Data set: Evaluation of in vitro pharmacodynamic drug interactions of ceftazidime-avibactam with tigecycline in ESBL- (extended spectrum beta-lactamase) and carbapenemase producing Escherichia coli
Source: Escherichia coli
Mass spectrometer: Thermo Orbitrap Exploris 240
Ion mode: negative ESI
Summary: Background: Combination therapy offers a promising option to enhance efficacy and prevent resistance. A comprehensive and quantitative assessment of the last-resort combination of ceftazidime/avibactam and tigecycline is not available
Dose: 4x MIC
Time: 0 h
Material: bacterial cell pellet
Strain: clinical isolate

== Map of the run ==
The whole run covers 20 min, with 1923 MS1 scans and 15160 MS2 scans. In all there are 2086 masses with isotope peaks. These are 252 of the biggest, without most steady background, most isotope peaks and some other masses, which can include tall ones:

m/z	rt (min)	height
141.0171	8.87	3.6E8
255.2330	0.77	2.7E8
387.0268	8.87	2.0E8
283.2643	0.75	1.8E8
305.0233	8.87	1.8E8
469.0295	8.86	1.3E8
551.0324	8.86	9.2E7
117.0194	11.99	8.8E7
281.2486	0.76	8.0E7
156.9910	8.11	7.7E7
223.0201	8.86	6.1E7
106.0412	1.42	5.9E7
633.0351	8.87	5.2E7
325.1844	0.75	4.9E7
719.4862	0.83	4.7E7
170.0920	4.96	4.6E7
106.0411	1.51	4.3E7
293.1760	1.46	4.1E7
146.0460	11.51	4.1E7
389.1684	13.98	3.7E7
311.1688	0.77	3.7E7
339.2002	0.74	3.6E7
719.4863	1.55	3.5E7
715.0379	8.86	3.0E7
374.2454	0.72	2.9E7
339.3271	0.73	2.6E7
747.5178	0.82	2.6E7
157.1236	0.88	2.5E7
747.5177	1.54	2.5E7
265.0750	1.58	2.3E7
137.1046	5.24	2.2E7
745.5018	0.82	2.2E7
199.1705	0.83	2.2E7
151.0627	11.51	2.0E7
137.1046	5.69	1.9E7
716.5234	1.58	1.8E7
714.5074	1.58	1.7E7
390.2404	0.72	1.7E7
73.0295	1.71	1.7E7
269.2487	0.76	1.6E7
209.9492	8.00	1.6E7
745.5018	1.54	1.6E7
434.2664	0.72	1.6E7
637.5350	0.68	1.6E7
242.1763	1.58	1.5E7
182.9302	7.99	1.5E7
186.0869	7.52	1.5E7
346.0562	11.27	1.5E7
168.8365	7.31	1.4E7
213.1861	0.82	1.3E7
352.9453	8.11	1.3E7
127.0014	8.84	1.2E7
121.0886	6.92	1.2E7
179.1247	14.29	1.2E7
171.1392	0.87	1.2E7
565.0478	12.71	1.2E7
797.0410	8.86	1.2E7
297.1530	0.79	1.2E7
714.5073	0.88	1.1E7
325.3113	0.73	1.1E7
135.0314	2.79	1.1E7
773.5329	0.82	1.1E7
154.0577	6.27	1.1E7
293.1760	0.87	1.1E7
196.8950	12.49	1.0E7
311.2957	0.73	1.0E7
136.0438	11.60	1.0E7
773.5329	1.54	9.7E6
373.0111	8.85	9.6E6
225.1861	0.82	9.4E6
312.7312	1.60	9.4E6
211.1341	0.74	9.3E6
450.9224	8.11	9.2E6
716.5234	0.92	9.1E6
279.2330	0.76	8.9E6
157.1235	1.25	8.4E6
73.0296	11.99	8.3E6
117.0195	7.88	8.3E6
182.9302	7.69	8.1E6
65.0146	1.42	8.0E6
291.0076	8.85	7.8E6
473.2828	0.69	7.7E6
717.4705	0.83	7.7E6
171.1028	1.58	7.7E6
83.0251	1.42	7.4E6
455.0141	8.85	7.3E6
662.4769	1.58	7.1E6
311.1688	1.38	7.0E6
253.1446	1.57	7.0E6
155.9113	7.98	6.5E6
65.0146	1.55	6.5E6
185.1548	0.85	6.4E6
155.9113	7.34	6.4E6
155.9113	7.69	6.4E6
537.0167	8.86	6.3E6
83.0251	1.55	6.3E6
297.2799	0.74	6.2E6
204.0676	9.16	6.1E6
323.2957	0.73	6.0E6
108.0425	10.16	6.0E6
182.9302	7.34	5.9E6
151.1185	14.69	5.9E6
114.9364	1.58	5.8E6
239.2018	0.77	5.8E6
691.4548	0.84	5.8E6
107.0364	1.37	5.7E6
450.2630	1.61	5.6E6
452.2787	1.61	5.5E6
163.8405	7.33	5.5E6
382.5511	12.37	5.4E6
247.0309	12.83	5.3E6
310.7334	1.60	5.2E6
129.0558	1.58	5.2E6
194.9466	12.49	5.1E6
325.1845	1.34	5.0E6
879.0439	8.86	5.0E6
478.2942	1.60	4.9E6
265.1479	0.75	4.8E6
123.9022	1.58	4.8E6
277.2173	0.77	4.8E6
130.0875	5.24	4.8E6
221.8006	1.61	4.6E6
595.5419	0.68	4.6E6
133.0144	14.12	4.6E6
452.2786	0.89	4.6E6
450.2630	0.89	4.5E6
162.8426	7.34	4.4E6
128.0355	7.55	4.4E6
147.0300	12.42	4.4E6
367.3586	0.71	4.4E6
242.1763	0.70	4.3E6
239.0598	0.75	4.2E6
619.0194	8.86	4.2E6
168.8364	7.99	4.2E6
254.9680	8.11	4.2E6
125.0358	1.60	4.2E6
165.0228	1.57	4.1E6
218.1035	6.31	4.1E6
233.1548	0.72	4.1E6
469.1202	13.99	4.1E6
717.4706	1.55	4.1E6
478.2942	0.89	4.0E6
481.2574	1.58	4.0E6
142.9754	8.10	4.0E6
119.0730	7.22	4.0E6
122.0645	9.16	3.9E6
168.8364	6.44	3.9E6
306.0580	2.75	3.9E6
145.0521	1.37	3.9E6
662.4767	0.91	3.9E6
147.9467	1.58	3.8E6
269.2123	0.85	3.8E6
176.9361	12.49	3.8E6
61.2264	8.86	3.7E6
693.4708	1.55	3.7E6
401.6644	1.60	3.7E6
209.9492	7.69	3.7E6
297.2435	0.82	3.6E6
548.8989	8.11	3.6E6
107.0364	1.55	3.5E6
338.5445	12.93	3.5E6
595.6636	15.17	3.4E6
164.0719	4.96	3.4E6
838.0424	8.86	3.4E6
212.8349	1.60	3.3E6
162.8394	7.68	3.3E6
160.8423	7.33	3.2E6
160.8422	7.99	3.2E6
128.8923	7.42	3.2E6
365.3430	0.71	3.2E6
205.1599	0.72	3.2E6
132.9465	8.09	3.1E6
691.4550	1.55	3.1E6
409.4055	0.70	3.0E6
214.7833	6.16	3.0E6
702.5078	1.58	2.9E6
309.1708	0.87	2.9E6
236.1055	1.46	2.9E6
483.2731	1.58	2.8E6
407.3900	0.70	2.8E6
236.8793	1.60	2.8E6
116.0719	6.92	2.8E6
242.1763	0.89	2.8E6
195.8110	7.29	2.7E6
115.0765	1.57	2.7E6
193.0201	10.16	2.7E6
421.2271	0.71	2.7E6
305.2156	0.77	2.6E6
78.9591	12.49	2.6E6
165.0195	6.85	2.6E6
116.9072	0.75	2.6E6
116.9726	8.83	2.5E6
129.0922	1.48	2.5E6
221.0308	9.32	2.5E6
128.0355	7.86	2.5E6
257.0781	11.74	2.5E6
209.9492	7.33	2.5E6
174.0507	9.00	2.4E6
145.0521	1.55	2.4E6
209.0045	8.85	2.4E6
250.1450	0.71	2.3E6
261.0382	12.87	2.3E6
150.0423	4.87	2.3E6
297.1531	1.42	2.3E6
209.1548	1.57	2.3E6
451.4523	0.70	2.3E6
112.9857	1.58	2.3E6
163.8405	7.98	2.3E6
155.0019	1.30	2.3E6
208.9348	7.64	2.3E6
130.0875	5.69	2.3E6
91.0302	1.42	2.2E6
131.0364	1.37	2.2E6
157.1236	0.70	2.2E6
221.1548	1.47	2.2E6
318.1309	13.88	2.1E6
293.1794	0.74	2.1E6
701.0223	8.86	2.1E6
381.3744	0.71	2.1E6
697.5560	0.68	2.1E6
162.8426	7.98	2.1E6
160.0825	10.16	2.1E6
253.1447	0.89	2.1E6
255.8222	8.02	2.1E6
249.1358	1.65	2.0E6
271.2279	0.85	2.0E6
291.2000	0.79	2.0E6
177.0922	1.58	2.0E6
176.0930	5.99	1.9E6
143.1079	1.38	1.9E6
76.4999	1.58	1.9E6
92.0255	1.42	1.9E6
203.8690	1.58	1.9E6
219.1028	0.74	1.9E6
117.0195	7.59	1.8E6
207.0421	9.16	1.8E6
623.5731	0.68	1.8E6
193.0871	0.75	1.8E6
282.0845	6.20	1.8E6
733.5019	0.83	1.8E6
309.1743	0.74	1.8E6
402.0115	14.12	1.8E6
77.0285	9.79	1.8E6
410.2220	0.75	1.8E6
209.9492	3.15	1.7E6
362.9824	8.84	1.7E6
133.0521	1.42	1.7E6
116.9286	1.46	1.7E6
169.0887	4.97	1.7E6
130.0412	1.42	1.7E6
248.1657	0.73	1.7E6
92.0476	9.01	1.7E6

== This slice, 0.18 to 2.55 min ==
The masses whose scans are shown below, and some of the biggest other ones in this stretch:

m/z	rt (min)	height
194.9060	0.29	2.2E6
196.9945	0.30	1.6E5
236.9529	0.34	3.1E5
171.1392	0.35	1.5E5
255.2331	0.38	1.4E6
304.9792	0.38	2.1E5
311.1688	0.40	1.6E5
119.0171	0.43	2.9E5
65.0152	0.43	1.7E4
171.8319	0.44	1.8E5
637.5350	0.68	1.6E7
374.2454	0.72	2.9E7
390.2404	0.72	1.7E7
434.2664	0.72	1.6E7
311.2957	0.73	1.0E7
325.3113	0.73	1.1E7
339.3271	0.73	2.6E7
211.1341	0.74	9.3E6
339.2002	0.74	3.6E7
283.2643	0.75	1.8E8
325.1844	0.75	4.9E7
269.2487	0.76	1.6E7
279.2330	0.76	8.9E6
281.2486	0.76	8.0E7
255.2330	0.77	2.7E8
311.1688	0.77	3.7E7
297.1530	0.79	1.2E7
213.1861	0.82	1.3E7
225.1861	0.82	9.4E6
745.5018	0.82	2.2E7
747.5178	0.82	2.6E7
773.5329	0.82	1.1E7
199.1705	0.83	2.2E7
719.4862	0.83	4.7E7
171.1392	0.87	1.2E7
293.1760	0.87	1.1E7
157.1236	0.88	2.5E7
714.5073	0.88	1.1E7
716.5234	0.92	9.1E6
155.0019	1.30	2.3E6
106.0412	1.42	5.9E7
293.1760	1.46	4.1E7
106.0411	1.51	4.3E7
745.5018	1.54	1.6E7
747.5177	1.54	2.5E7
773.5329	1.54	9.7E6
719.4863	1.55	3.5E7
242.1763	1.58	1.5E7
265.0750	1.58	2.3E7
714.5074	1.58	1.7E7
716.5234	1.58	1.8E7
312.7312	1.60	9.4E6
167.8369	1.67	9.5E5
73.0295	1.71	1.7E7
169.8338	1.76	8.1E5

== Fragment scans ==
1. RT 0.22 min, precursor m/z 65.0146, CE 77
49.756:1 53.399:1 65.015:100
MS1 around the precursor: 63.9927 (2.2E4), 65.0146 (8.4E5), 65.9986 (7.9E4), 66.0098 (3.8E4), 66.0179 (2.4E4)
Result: The ion is C3HN2-. This scan alone may not settle the call.

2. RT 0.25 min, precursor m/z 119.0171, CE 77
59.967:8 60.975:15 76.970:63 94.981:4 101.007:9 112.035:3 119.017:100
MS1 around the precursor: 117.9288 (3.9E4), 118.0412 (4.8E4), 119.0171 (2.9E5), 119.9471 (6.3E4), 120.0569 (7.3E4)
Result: Tentative composition C4H7O2S-. Estimated probability 0.51.
Fragment ions:
  60.975 CHOS- (C3H6O lost)
  76.970 CHO2S- (C3H6 lost)
  101.007 C4H5OS- (H2O lost)
  119.017 precursor

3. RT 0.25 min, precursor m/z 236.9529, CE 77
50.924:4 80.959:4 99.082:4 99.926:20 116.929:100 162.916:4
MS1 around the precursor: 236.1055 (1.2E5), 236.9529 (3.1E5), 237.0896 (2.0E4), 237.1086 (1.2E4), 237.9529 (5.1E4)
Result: Likely metal adduct ion. Estimated probability 0.53.

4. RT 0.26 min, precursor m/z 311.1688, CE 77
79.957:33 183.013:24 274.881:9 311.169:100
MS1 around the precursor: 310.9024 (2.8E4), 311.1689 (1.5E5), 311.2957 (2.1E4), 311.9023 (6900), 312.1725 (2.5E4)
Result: C17H27O3S-; most likely C17H28O3S as [M-H]-. No structure assigned. Estimated probability 0.83.
Ranked candidates for C17H28O3S [M-H]-:
  4-undecylbenzenesulfonic acid, CCCCCCCCCCCc1ccc(S(=O)(=O)O)cc1, p=0.10
  2-undecan-4-ylbenzenesulfonic acid, CCCCCCCC(CCC)c1ccccc1S(=O)(=O)O, p=0.03
  3-hexyl-2-pentylbenzenesulfonic acid, CCCCCCc1cccc(S(=O)(=O)O)c1CCCCC, p=0.03
  none of these, p=0.84
Fragment ions:
  183.013 C8H7O3S- (C9H20 lost)
  311.169 precursor

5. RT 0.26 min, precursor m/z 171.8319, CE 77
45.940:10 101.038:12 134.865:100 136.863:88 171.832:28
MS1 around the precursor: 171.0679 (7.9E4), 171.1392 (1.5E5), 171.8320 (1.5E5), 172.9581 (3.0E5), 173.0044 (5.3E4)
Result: Likely inorganic or metal-containing ion. Estimated probability 0.65.

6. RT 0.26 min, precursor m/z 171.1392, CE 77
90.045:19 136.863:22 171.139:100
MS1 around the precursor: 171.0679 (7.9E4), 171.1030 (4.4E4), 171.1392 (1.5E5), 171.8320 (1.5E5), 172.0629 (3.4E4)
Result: The ion is C10H19O2-. This scan alone may not settle the call.

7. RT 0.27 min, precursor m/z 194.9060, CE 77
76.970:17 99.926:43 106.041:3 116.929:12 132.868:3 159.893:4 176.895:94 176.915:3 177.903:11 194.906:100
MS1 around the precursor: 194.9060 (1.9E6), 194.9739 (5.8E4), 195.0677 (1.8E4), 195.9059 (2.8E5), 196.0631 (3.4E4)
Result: Likely inorganic or metal-containing ion. Estimated probability 0.80.

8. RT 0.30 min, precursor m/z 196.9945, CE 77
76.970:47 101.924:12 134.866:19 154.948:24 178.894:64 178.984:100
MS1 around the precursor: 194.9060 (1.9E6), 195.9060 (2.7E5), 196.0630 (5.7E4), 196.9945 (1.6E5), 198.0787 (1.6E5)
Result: Likely inorganic or metal-containing ion. Estimated probability 0.80. The spectrum may be mixed.

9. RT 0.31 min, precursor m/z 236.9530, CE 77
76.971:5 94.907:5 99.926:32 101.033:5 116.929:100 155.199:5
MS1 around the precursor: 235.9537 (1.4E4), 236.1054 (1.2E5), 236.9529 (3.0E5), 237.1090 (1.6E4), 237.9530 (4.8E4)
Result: Likely inorganic or metal-containing ion. Estimated probability 0.65.

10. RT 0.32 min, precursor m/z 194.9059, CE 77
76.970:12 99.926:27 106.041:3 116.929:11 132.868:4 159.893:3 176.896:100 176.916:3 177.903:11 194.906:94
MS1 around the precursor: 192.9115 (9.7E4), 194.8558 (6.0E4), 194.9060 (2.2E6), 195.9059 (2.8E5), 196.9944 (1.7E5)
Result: Likely inorganic or metal-containing ion. Estimated probability 0.80.

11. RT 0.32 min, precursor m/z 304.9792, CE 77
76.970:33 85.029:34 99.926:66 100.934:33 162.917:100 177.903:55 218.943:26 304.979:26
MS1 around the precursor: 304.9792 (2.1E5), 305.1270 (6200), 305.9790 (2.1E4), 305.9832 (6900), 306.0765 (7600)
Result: Likely inorganic or metal-containing ion. Estimated probability 0.80.

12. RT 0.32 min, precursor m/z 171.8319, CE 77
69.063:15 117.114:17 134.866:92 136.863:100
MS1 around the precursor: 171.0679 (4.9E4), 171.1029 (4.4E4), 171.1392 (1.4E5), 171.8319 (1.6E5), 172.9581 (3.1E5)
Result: Likely inorganic or metal-containing ion. Estimated probability 0.65.

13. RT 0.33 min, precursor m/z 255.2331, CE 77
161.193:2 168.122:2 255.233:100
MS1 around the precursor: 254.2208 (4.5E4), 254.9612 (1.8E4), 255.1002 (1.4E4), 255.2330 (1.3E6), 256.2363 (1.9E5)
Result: Tentative composition C16H31O2-. This scan alone may not settle the call.

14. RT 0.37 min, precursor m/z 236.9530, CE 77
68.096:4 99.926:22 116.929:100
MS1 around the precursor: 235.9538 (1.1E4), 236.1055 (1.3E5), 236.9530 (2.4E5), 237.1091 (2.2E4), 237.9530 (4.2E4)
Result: Likely inorganic or metal-containing ion. This scan alone may not settle the call. Estimated probability 0.78.

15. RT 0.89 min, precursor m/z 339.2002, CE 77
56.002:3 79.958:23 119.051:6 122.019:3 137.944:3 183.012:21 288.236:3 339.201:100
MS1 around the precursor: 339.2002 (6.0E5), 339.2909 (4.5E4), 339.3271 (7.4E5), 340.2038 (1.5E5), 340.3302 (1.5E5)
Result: Reads as calcium adduct ion (CaC13H35N2O3S-). Estimated probability 0.50. The spectrum may be mixed.

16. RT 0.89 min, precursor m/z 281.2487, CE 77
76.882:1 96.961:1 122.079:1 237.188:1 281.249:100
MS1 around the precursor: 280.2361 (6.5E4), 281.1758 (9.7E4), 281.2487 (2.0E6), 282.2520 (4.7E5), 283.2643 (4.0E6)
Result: The ion is C18H33O2-. Possibly formed in the source.

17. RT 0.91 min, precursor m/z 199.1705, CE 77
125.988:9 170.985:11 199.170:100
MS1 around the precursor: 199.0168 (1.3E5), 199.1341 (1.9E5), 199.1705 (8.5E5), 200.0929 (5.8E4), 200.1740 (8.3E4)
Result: Tentative composition C12H23O2-.

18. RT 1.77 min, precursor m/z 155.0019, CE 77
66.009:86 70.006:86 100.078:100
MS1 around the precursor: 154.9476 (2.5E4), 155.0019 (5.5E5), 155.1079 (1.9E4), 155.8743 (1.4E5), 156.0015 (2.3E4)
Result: Tentative composition C3H7O5S-. This scan alone may not settle the call.

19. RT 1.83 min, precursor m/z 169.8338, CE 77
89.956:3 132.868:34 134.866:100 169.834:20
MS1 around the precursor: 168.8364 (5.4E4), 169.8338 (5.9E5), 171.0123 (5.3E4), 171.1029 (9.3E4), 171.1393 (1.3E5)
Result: Likely inorganic or metal-containing ion. This scan alone may not settle the call. Estimated probability 0.78.

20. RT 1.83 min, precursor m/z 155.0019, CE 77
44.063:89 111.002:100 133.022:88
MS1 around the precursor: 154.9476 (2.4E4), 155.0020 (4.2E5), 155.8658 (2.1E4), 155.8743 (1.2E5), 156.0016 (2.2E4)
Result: Tentative composition C6H4ClN2O-.

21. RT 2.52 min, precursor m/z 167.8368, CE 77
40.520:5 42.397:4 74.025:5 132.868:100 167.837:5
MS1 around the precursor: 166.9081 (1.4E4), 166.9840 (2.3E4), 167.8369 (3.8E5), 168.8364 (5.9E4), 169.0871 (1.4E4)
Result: Likely inorganic or metal-containing ion. This scan alone may not settle the call. Estimated probability 0.78.

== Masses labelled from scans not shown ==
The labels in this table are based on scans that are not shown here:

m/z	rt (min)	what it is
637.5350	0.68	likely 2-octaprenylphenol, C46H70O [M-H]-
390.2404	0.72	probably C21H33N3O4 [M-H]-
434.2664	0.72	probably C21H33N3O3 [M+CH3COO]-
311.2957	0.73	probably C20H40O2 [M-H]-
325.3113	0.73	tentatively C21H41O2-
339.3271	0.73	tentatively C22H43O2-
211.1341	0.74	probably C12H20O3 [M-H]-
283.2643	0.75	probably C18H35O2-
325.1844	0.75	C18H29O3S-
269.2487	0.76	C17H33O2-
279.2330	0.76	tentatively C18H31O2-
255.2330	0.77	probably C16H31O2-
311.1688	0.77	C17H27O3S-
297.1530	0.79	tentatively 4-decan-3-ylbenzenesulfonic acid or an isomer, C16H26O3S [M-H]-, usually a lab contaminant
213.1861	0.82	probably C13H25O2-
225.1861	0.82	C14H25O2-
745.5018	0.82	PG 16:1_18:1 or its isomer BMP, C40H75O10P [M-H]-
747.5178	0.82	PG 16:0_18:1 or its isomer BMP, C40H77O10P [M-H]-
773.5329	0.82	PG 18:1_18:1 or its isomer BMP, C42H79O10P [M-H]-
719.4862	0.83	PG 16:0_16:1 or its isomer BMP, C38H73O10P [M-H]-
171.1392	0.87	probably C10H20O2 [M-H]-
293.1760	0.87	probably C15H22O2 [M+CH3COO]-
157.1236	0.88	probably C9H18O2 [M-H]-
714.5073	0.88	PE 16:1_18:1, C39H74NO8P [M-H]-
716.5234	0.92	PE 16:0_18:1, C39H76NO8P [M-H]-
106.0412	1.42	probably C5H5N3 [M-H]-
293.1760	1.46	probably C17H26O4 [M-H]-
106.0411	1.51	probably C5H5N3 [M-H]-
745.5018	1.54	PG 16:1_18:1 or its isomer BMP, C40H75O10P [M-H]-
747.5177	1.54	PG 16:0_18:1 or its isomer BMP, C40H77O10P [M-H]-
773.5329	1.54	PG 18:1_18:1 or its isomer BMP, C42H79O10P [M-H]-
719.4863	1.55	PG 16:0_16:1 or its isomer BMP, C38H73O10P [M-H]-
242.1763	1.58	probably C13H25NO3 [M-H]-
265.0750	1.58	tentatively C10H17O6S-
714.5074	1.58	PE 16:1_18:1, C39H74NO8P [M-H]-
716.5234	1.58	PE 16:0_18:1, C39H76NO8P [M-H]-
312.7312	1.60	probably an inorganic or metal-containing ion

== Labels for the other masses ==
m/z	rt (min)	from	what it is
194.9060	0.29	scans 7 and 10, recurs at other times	probably an inorganic or metal-containing ion (perhaps background, or a peak's tail)
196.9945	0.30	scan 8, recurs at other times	probably an inorganic or metal-containing ion (perhaps background, or a peak's tail)
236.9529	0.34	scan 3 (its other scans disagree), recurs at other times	probably a metal adduct ion (perhaps background, or a peak's tail)
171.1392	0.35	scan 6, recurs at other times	probably C10H19O2- (perhaps background, or a peak's tail)
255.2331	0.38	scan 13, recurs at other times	tentatively C16H31O2- (perhaps background, or a peak's tail)
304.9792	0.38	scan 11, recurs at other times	probably an inorganic or metal-containing ion (perhaps background, or a peak's tail)
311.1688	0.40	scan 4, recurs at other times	probably C17H28O3S [M-H]- (perhaps background, or a peak's tail)
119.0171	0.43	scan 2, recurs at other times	tentatively C4H7O2S- (perhaps background, or a peak's tail)
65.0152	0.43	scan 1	probably C3HN2-
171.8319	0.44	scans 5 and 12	probably an inorganic or metal-containing ion
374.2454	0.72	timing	probably [M-H]- of the molecule that gives 434.2664 (C21H33N3O3)
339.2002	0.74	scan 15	probably a calcium adduct ion
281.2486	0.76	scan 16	probably C18H33O2-
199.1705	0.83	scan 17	tentatively C12H23O2-
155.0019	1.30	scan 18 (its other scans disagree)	tentatively C3H7O5S-
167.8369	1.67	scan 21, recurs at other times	probably an inorganic or metal-containing ion (perhaps background, or a peak's tail)
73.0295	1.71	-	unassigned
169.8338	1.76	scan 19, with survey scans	probably an isotope peak of 167.8369

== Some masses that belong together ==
- At 0.72 min, 2 masses probably come from one molecule, C21H33N3O3: 434.2664 [M+CH3COO]- and 374.2454 [M-H]-.